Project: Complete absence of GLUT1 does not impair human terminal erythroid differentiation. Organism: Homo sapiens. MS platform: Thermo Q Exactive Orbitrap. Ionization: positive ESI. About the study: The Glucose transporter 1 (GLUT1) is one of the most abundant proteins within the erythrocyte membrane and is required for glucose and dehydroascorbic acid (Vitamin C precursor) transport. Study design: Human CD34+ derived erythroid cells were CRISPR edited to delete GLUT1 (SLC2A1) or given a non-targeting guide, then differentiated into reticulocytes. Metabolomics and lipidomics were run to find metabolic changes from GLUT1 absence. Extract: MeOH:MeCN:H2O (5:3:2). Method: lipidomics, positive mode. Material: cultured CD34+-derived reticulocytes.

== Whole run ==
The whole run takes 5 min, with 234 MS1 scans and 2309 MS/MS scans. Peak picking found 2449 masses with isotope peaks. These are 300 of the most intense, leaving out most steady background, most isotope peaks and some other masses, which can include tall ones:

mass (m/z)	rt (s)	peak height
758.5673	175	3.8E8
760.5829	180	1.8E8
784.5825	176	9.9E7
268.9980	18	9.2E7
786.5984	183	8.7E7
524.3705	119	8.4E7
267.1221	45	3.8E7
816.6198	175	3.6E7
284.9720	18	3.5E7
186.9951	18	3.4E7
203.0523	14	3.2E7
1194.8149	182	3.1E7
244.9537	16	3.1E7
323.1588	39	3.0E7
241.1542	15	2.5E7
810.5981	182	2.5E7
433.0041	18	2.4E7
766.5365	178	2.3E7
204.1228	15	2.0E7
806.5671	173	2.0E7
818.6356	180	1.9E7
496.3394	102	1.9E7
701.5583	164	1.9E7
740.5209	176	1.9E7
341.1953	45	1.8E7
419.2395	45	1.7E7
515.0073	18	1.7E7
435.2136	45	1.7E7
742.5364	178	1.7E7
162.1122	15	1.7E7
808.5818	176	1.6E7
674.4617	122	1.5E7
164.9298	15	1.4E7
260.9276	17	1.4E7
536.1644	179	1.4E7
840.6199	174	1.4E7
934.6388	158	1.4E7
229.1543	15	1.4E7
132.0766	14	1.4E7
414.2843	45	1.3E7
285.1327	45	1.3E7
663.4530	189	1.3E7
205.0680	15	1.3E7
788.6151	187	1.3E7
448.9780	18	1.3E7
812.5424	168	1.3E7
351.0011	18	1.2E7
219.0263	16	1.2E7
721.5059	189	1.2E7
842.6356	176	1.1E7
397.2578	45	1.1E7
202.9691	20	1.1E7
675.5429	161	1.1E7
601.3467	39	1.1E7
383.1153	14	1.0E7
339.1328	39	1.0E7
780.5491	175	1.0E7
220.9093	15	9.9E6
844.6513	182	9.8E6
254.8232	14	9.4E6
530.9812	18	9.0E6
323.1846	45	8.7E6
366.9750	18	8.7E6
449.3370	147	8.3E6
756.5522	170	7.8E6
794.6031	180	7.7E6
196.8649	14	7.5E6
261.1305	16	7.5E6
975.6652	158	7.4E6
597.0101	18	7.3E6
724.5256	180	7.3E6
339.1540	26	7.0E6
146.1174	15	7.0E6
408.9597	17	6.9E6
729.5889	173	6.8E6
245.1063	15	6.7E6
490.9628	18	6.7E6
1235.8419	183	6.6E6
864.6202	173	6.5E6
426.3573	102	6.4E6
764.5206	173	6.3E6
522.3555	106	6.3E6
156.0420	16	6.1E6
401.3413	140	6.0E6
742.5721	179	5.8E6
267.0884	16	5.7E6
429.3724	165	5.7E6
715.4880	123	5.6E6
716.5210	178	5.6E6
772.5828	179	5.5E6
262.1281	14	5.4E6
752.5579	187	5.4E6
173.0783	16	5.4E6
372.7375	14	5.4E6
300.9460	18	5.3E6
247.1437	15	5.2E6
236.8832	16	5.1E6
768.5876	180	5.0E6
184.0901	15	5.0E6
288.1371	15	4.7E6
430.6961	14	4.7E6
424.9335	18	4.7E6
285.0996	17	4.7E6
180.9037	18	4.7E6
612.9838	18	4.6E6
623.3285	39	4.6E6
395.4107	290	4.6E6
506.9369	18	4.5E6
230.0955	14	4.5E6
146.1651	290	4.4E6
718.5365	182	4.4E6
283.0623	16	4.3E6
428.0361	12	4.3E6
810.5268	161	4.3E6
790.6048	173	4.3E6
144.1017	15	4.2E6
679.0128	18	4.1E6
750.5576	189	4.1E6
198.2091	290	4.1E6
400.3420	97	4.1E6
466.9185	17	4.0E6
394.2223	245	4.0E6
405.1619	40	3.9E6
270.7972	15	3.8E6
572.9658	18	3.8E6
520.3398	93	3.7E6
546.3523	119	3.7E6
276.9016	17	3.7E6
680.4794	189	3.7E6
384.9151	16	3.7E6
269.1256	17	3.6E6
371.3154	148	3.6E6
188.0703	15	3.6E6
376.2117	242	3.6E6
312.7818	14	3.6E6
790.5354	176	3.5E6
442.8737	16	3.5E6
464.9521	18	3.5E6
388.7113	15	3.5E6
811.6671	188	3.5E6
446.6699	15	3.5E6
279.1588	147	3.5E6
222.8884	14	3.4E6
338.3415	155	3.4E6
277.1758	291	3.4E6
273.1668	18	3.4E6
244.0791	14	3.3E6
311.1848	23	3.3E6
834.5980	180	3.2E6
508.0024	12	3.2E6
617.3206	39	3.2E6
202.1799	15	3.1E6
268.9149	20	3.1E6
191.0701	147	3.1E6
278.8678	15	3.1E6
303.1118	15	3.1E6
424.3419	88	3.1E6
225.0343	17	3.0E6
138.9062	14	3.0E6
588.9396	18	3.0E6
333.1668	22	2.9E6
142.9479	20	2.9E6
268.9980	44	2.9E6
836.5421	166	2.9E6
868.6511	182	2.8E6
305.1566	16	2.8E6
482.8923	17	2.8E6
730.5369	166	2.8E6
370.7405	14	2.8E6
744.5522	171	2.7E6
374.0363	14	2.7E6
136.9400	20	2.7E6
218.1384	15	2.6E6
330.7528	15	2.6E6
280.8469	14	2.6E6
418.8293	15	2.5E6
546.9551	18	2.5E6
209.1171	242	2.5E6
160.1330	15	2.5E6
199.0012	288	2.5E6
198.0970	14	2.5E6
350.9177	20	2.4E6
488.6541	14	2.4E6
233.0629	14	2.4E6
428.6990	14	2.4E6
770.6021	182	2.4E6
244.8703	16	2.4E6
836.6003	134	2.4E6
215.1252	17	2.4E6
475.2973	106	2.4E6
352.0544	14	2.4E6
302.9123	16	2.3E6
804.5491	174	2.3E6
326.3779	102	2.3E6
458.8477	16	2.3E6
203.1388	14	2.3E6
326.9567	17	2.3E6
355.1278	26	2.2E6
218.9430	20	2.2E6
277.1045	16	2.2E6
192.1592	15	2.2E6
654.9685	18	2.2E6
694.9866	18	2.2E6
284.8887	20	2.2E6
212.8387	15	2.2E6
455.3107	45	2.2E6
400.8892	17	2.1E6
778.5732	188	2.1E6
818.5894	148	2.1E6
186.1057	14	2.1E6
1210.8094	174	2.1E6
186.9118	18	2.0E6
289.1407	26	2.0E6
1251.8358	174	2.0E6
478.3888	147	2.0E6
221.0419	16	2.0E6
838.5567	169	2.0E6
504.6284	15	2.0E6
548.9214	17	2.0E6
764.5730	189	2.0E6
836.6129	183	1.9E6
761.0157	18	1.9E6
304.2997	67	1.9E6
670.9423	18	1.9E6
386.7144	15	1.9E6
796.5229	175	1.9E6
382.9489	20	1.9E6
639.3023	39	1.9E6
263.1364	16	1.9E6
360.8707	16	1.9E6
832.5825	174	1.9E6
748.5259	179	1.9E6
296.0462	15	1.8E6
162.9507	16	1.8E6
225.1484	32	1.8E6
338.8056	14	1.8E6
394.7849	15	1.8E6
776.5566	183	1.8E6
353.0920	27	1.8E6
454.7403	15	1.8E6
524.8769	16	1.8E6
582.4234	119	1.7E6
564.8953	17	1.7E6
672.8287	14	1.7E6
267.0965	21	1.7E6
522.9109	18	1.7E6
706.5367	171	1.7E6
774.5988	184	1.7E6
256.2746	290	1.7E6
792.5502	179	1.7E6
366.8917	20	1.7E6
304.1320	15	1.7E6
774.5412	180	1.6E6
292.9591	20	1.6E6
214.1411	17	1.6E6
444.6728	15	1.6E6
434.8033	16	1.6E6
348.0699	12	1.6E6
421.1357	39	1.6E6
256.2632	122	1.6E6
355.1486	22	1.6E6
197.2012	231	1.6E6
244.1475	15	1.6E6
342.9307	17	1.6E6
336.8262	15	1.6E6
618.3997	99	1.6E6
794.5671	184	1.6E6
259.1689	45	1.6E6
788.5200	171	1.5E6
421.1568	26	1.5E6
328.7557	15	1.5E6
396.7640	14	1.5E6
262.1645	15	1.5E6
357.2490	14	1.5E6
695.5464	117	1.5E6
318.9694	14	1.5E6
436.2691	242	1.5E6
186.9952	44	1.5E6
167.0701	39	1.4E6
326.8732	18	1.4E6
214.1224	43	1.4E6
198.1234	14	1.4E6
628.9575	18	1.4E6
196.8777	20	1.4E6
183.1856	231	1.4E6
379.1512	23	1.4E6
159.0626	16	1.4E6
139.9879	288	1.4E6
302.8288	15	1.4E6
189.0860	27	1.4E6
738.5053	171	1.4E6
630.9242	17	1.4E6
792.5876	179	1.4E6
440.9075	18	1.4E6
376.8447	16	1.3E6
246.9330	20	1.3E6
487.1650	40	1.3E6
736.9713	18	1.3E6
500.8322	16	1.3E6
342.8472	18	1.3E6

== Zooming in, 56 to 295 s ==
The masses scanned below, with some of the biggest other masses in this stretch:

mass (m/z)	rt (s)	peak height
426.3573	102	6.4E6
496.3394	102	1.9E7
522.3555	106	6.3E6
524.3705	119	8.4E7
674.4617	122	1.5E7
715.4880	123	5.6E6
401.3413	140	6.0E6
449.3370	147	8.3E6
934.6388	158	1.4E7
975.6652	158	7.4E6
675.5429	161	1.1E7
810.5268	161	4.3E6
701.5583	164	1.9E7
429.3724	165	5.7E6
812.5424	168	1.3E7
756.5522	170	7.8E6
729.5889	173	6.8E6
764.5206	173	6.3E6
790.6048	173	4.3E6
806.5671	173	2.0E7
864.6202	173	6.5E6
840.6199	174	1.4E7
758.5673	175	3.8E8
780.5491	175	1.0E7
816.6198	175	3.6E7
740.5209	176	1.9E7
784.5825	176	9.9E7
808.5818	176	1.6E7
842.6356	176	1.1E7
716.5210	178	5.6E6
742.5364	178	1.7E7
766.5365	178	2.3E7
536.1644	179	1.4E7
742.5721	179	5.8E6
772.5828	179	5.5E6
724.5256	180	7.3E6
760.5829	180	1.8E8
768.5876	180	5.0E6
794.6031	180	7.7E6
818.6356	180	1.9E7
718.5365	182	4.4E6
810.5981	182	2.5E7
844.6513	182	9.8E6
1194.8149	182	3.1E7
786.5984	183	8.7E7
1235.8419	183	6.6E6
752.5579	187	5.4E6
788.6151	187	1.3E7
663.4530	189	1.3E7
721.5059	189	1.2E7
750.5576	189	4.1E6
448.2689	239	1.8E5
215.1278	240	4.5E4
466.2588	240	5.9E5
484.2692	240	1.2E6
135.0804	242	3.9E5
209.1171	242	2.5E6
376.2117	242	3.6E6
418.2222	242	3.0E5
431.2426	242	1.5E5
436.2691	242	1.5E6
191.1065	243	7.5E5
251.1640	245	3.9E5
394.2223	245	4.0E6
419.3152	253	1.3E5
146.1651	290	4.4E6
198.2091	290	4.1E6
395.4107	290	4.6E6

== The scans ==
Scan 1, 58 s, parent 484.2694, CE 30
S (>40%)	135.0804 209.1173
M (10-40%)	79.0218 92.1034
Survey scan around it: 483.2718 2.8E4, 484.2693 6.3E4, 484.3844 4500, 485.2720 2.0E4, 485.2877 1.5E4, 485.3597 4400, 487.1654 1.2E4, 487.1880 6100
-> Ion formula probably C28H38NO6+. This ion alone may not settle the call.
Annotated peaks:
  209.1173 C12H17O3+
  135.0804 C9H11O+

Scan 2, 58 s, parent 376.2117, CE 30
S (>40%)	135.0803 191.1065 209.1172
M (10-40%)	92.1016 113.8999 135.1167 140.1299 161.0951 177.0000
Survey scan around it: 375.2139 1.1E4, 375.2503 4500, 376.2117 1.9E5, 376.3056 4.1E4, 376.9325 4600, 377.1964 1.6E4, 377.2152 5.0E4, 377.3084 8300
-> Likely Bisphenol A (2,3-dihydroxypropyl) glycidyl ether, CC(C)(c1ccc(OCC(O)CO)cc1)c1ccc(OCC2CO2)cc1 (C21H26O5, [M+NH4]+). Class: Benzene and substituted derivatives.
Structure candidates for C21H26O5 [M+NH4]+, most likely first:
  Bisphenol A (2,3-dihydroxypropyl) glycidyl ether, CC(C)(c1ccc(OCC(O)CO)cc1)c1ccc(OCC2CO2)cc1, p=0.86
  none of these, p=0.14
Annotated peaks:
  209.1172 C12H17O3+ (piece *C(C)(C)c1ccc(OCC(O)CO)cc1)
  191.1065 C12H15O2+ (piece *C(C)(C)c1ccc(OCC2CO2)cc1)
  135.1167 C10H15+
  135.0803 C9H11O+

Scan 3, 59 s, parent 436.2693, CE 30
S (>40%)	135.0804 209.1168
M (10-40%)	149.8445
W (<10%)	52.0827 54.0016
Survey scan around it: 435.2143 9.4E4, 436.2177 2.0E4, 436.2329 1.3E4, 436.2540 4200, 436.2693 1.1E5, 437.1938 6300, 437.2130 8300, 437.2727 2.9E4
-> Ion formula probably C24H38NO6+.

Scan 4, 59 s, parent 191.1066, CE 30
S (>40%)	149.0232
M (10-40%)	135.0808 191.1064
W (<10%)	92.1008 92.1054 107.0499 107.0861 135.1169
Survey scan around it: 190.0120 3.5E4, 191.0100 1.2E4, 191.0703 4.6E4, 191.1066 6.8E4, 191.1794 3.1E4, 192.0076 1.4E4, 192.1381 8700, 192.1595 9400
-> Appears at about the same time as scan 2, which has this ion among its fragments, so it may be a piece formed before the scan. Going by this scan only: Ion formula C12H15O2+; adduct and structure open. This ion alone may not settle the call. Much of the strong signal is not assigned to this ion. The spectrum may be mixed.

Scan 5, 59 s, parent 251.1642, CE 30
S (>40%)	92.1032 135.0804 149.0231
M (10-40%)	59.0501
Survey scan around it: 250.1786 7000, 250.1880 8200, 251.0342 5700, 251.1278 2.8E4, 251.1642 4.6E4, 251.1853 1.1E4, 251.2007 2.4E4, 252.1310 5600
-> Ion formula probably C15H23O3+. Much of the strong signal is not assigned to this ion. The spectrum may be mixed.

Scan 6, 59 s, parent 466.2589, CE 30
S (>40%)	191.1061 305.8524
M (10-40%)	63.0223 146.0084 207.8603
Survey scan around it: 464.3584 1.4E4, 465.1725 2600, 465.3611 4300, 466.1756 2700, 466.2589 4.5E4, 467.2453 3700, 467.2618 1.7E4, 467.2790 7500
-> Ion formula C28H36NO5+; adduct and structure open. This scan alone may not settle the call.

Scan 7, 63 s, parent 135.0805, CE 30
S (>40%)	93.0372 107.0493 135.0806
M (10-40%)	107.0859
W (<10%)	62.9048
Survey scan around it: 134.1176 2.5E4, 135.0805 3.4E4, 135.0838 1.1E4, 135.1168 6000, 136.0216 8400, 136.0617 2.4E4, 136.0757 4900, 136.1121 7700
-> Elutes with scan 2, whose fragments include this mass, so it may be a piece formed before the scan. Going by this scan only: C9H11O+; most likely C9H10O as [M+H]+. No structure assigned.
Structure candidates for C9H10O [M+H]+, most likely first:
  6-methylcyclohepta-1,3,6-triene-1-carbaldehyde, CC1=CC(C=O)=CC=CC1, p=0.08
  6-cyclopropylcyclohexa-2,4-dien-1-one, O=C1C=CC=CC1C1CC1, p=0.04
  Allyl phenyl ether, C=CCOc1ccccc1, p=0.04
  none of these, p=0.84
Annotated peaks:
  135.0806 C9H11O+ (precursor)
  107.0859 C8H11+ (CO lost)
  107.0493 C7H7O+ (C2H4 lost)

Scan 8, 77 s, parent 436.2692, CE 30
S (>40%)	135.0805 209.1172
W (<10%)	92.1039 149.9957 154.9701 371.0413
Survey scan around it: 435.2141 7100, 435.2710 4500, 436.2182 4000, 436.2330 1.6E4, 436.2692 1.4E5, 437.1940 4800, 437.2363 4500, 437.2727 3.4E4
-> Likely CC(C)OCC(O)COc1ccc(C(C)(C)c2ccc(OCC(O)CO)cc2)cc1 (C24H34O6, [M+NH4]+). Class: Benzene and substituted derivatives.
Structure candidates for C24H34O6 [M+NH4]+, most likely first:
  CC(C)OCC(O)COc1ccc(C(C)(C)c2ccc(OCC(O)CO)cc2)cc1, p=0.77
  none of these, p=0.23
Annotated peaks:
  209.1172 C12H17O3+
  135.0805 C9H11O+

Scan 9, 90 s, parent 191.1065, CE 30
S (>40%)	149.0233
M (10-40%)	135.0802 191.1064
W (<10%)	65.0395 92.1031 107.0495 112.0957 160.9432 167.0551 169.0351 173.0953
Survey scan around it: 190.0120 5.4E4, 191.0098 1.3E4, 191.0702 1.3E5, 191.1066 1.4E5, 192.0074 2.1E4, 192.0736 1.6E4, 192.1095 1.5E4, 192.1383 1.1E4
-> This mass peaks at the same time as that of scan 2, which has this ion among its fragments, so it may be a piece formed before the scan. Going by this scan only: Ion formula C12H15O2+; adduct and structure open. This ion alone may not settle the call. Much of the strong signal is not assigned to this ion. The spectrum may be mixed.

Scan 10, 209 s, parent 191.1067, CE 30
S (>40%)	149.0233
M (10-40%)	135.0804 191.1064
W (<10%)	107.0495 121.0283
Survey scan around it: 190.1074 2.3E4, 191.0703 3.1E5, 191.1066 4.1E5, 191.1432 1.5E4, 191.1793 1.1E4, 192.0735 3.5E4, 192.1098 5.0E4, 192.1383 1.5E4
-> This mass peaks at the same time as that of scan 2, which has this ion among its fragments, so it may be a piece formed before the scan. Going by this scan only: Ion formula C12H15O2+; adduct and structure open. This ion alone may not settle the call. Much of the strong signal is not assigned to this ion.

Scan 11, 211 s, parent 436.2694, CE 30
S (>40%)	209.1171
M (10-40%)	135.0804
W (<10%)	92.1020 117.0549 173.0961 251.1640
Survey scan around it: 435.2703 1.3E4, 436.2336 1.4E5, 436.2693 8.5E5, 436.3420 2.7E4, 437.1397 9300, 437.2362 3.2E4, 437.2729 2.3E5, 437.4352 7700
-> Likely CC(C)OCC(O)COc1ccc(C(C)(C)c2ccc(OCC(O)CO)cc2)cc1 (C24H34O6, [M+NH4]+). Class: Benzene and substituted derivatives.
Structure candidates for C24H34O6 [M+NH4]+, most likely first:
  CC(C)OCC(O)COc1ccc(C(C)(C)c2ccc(OCC(O)CO)cc2)cc1, p=0.78
  none of these, p=0.22
Annotated peaks:
  209.1171 C12H17O3+
  135.0804 C9H11O+
  117.0549 C5H9O3+

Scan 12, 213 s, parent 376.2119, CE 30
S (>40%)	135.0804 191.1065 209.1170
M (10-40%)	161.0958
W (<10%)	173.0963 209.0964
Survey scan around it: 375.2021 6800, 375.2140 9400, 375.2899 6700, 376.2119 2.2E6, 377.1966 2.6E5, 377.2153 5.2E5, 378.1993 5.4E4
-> Likely Bisphenol A (2,3-dihydroxypropyl) glycidyl ether, CC(C)(c1ccc(OCC(O)CO)cc1)c1ccc(OCC2CO2)cc1 (C21H26O5, [M+NH4]+). Class: Benzene and substituted derivatives.
Structure candidates for C21H26O5 [M+NH4]+, most likely first:
  Bisphenol A (2,3-dihydroxypropyl) glycidyl ether, CC(C)(c1ccc(OCC(O)CO)cc1)c1ccc(OCC2CO2)cc1, p=0.88
  none of these, p=0.12
Annotated peaks:
  209.1170 C12H17O3+ (piece *C(C)(C)c1ccc(OCC(O)CO)cc1)
  191.1065 C12H15O2+ (piece *C(C)(C)c1ccc(OCC2CO2)cc1)
  161.0958 C11H13O+
  135.0804 C9H11O+

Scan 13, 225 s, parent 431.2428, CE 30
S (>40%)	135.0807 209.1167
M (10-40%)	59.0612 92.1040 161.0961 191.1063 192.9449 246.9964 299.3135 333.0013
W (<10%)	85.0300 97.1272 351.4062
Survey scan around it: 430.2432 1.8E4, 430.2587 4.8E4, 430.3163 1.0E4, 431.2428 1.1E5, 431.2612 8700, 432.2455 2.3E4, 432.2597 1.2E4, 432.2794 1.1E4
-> Ion formula probably C25H35O6+. This ion alone may not settle the call.
Annotated peaks:
  191.1063 C12H15O2+
  161.0961 C11H13O+
  135.0807 C9H11O+

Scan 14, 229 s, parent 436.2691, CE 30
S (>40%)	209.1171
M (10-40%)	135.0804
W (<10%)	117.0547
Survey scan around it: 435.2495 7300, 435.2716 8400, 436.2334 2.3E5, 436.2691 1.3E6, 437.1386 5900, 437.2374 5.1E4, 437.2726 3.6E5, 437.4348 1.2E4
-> Likely CC(C)OCC(O)COc1ccc(C(C)(C)c2ccc(OCC(O)CO)cc2)cc1 (C24H34O6, [M+NH4]+). Class: Benzene and substituted derivatives.
Structure candidates for C24H34O6 [M+NH4]+, most likely first:
  CC(C)OCC(O)COc1ccc(C(C)(C)c2ccc(OCC(O)CO)cc2)cc1, p=0.78
  none of these, p=0.22
Annotated peaks:
  209.1171 C12H17O3+
  135.0804 C9H11O+
  117.0547 C5H9O3+

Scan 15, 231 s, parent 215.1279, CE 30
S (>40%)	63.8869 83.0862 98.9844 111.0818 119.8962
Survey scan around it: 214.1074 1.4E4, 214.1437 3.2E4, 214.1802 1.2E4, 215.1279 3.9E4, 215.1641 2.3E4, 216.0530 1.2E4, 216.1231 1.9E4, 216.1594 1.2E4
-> Ion formula probably C11H19O4+. This scan alone may not settle the call. Much of the strong signal is not assigned to this ion. The spectrum may be mixed.

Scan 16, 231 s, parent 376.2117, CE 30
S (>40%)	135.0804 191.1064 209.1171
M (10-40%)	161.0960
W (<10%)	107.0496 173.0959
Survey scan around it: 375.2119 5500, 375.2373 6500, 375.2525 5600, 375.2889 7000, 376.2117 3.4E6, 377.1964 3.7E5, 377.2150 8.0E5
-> Likely Bisphenol A (2,3-dihydroxypropyl) glycidyl ether, CC(C)(c1ccc(OCC(O)CO)cc1)c1ccc(OCC2CO2)cc1 (C21H26O5, [M+NH4]+). Class: Benzene and substituted derivatives.
Structure candidates for C21H26O5 [M+NH4]+, most likely first:
  Bisphenol A (2,3-dihydroxypropyl) glycidyl ether, CC(C)(c1ccc(OCC(O)CO)cc1)c1ccc(OCC2CO2)cc1, p=0.88
  none of these, p=0.12
Annotated peaks:
  209.1171 C12H17O3+ (piece *C(C)(C)c1ccc(OCC(O)CO)cc1)
  191.1064 C12H15O2+ (piece *C(C)(C)c1ccc(OCC2CO2)cc1)
  173.0959 C12H13O+
  161.0960 C11H13O+
  135.0804 C9H11O+

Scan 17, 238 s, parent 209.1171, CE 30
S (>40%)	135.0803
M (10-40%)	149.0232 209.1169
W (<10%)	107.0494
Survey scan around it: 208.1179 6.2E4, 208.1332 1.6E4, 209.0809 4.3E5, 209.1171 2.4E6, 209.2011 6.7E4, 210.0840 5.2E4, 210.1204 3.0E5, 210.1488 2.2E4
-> This mass peaks at the same time as that of scan 2, which has this ion among its fragments, so it may be a piece formed before the scan. Without that clue: Ion formula C12H17O3+; adduct and structure open. Possibly formed in the source.
Annotated peaks:
  209.1169 C12H17O3+ (precursor)
  135.0803 C9H11O+ (C3H6O2 lost)
  107.0494 C7H7O+ (C5H10O2 lost)

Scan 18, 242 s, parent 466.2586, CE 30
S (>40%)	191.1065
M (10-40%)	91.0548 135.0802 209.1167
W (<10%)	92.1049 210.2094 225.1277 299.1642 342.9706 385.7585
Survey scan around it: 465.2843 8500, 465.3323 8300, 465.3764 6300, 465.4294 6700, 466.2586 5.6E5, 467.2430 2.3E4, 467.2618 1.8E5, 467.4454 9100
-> C28H36NO5+; most likely C28H32O5 as [M+NH4]+. No structure assigned. Class: Benzene and substituted derivatives.
Structure candidates for C28H32O5 [M+NH4]+, most likely first:
  CC(C)(c1ccc(OCC(O)COCc2ccccc2)cc1)c1ccc(OCC2CO2)cc1 (in silico), p=0.19
  none of these, p=0.81
Annotated peaks:
  299.1642 C19H23O3+ (C9H13NO2 lost)
  225.1277 C16H17O+
  191.1065 C12H15O2+
  135.0802 C9H11O+
  91.0548 C7H7+

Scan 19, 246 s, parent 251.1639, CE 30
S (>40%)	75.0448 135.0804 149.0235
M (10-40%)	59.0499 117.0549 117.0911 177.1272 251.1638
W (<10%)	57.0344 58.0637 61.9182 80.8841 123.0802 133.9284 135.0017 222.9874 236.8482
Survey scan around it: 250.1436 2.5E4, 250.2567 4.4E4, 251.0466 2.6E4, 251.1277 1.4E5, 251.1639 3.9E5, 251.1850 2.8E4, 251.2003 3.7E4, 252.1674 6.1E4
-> Ion formula C15H23O3+; adduct and structure open. Possibly formed in the source.
Annotated peaks:
  251.1638 C15H23O3+ (precursor)
  177.1272 C12H17O+ (C3H6O2 lost)
  135.0804 C9H11O+ (C6H12O2 lost)
  123.0802 C8H11O+ (C7H12O2 lost)
  117.0911 C6H13O2+ (C9H10O lost)
  117.0549 C5H9O3+ (C10H14 lost)
  75.0448 C3H7O2+ (C12H16O lost)
  59.0499 C3H7O+ (C12H16O2 lost)
  57.0344 C3H5O+ (C12H18O2 lost)

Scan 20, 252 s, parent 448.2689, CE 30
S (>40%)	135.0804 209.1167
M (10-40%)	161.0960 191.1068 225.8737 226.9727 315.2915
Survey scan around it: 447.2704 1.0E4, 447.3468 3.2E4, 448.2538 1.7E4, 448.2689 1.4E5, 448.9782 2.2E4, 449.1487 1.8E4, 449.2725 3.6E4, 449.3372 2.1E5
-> C25H38NO6+; most likely C25H34O6 as [M+NH4]+. No structure assigned.

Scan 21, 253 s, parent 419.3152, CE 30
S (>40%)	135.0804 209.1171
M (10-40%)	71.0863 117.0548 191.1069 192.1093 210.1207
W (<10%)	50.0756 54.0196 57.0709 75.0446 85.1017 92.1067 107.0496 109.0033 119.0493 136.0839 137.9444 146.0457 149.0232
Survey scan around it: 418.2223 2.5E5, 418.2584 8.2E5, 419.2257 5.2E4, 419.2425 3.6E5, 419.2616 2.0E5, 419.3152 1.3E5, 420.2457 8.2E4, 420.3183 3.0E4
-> Ion formula probably C26H43O4+. The spectrum may be mixed.
Annotated peaks:
  209.1171 C12H17O3+
  191.1069 C12H15O2+
  149.0232 C8H5O3+
  135.0804 C9H11O+
  117.0548 C5H9O3+
  85.1017 C6H13+
  71.0863 C5H11+
  57.0709 C4H9+

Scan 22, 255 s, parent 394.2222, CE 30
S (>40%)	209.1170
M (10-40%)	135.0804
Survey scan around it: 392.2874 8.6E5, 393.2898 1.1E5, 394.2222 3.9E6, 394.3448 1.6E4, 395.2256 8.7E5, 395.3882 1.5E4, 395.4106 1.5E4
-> Likely Bisphenol A bis(2,3-dihydroxypropyl) ether, CC(C)(c1ccc(OCC(O)CO)cc1)c1ccc(OCC(O)CO)cc1 (C21H28O6, [M+NH4]+). Class: Benzene and substituted derivatives.
Structure candidates for C21H28O6 [M+NH4]+, most likely first:
  Bisphenol A bis(2,3-dihydroxypropyl) ether, CC(C)(c1ccc(OCC(O)CO)cc1)c1ccc(OCC(O)CO)cc1, p=0.81
  none of these, p=0.19
Annotated peaks:
  209.1170 C12H17O3+ (piece *C(C)(C)c1ccc(OCC(O)CO)cc1)
  135.0804 C9H11O+

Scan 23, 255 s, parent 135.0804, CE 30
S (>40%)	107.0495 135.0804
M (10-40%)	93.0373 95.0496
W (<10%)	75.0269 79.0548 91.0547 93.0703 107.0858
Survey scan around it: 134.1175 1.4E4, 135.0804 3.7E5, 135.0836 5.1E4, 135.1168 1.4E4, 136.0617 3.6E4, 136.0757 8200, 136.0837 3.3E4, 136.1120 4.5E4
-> This mass peaks at the same time as that of scan 2, which has this ion among its fragments, so it may be a piece formed before the scan. From this scan alone: Ion formula C9H11O+; adduct and structure open. Class: Phenol ethers.
Annotated peaks:
  135.0804 C9H11O+ (precursor)
  107.0858 C8H11+ (CO lost)
  107.0495 C7H7O+ (C2H4 lost)
  95.0496 C6H7O+ (C3H4 lost)

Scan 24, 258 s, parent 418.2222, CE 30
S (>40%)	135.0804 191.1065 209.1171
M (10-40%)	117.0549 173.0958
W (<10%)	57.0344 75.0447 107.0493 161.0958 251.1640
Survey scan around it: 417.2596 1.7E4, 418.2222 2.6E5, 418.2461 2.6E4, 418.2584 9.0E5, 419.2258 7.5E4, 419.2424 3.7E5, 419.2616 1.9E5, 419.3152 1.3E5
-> C23H32NO6+; most likely C23H28O6 as [M+NH4]+. No structure assigned. Class: Benzene and substituted derivatives.
Structure candidates for C23H28O6 [M+NH4]+, most likely first:
  CC(=O)OCC(O)COc1ccc(C(C)(C)c2ccc(OCC3CO3)cc2)cc1, p=0.48
  CC(=O)OC(CO)COc1ccc(C(C)(C)c2ccc(OCC3CO3)cc2)cc1 (in silico), p=0.05
  none of these, p=0.47
Annotated peaks:
  251.1640 C15H23O3+ (C8H9NO3 lost)
  209.1171 C12H17O3+
  191.1065 C12H15O2+
  173.0958 C12H13O+
  161.0958 C11H13O+
  135.0804 C9H11O+
  117.0549 C5H9O3+
  57.0344 C3H5O+

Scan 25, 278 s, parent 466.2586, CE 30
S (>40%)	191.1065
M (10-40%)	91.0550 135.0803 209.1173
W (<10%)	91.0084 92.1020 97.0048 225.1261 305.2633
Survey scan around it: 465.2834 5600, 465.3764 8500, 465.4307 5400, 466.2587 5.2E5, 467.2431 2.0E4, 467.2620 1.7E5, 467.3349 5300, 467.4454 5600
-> C28H36NO5+; most likely C28H32O5 as [M+NH4]+. No structure assigned. Class: Benzene and substituted derivatives.
Structure candidates for C28H32O5 [M+NH4]+, most likely first:
  CC(C)(c1ccc(OCC(O)COCc2ccccc2)cc1)c1ccc(OCC2CO2)cc1 (in silico), p=0.19
  none of these, p=0.81
Annotated peaks:
  209.1173 C12H17O3+
  191.1065 C12H15O2+
  135.0803 C9H11O+
  91.0550 C7H7+

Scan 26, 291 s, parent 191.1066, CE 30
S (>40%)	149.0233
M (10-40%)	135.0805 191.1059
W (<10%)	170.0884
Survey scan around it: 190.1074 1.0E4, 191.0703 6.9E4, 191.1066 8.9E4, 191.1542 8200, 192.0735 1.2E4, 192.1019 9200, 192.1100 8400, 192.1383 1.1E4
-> This mass peaks at the same time as that of scan 2, whose fragments include this mass, so it may be a piece broken off in the ion source. Without that clue: Ion formula C12H15O2+; adduct and structure open. This ion alone may not settle the call. Much of the strong signal is not assigned to this ion. The spectrum may be mixed.

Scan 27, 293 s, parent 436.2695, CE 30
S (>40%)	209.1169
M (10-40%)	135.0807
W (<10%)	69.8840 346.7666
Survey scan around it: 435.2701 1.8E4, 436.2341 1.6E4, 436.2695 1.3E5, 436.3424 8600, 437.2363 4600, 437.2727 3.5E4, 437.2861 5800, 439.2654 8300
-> Ion formula probably C24H38NO6+.
Annotated peaks:
  209.1169 C12H17O3+
  135.0807 C9H11O+

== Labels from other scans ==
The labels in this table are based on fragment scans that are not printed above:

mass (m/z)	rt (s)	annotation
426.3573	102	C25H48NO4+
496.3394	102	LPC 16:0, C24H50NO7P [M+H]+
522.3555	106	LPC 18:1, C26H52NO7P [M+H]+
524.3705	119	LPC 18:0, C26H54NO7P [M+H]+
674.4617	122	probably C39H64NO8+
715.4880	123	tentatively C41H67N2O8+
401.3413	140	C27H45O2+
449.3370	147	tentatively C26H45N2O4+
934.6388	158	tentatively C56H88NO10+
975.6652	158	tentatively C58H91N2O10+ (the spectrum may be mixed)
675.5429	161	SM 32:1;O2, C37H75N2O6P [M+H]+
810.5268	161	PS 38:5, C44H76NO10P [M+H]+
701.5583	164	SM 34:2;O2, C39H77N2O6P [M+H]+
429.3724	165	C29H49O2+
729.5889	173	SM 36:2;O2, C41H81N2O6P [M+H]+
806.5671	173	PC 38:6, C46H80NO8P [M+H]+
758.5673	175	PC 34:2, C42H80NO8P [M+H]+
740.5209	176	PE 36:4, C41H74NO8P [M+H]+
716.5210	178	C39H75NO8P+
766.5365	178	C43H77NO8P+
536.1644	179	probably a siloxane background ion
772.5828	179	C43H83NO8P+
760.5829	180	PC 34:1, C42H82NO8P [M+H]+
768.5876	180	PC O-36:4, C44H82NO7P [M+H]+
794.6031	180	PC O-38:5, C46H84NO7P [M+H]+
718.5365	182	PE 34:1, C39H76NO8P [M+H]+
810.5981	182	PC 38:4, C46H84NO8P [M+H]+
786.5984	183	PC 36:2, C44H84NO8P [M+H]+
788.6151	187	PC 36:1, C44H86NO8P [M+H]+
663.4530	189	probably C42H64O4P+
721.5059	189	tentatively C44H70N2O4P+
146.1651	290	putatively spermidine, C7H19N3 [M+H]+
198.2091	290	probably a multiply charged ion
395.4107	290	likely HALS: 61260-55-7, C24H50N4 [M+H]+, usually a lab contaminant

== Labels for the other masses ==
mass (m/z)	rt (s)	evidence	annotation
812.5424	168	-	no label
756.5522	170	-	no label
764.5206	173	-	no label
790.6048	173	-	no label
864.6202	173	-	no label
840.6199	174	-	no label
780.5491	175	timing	probably [M+Na]+ of the molecule that gives 758.5673 (PC 34:2)
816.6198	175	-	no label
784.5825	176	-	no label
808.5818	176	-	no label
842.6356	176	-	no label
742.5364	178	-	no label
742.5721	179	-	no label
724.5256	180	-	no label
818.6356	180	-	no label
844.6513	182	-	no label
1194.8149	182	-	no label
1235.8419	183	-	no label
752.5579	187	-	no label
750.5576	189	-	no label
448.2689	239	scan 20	probably C25H34O6 [M+NH4]+
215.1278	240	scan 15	tentatively C11H19O4+ (the spectrum may be mixed)
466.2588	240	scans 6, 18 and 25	probably C28H32O5 [M+NH4]+
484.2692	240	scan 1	tentatively C28H38NO6+
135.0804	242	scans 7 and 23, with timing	C9H11O+, probably an in-source fragment of the molecule that gives 394.2223 (likely Bisphenol A bis(2,3-dihydroxypropyl) ether), usually a lab contaminant
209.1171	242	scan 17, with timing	C12H17O3+, probably an in-source fragment of the molecule that gives 394.2223 (likely Bisphenol A bis(2,3-dihydroxypropyl) ether), usually a lab contaminant
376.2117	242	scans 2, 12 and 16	likely Bisphenol A (2,3-dihydroxypropyl) glycidyl ether, C21H26O5 [M+NH4]+, usually a lab contaminant
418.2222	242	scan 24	probably C23H28O6 [M+NH4]+
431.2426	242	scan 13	tentatively C25H35O6+
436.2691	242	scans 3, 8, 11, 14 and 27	likely CC(C)OCC(O)COc1ccc(C(C)(C)c2ccc(OCC(O)CO)cc2)cc1, C24H34O6 [M+NH4]+, usually a lab contaminant
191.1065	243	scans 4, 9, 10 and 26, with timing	C12H15O2+, probably an in-source fragment of the molecule that gives 376.2117 (C21H26O5), usually a lab contaminant
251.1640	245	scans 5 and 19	tentatively C15H23O3+ (the spectrum may be mixed)
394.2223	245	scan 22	likely Bisphenol A bis(2,3-dihydroxypropyl) ether, C21H28O6 [M+NH4]+, usually a lab contaminant
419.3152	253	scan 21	tentatively C26H43O4+ (the spectrum may be mixed)

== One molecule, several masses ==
- At 175 s, 2 masses probably come from one molecule, PC 34:2 (C42H80NO8P): 758.5673 [M+H]+ and 780.5491 [M+Na]+.
- At 242 s, 2 masses probably come from one molecule, likely Bisphenol A (2,3-dihydroxypropyl) glycidyl ether (C21H26O5), usually a lab contaminant: 376.2117 [M+NH4]+ and 191.1065 fragment.
- At 245 s, 3 masses probably come from one molecule, likely Bisphenol A bis(2,3-dihydroxypropyl) ether (C21H28O6), usually a lab contaminant: 394.2223 [M+NH4]+, 135.0804 fragment and 209.1171 fragment.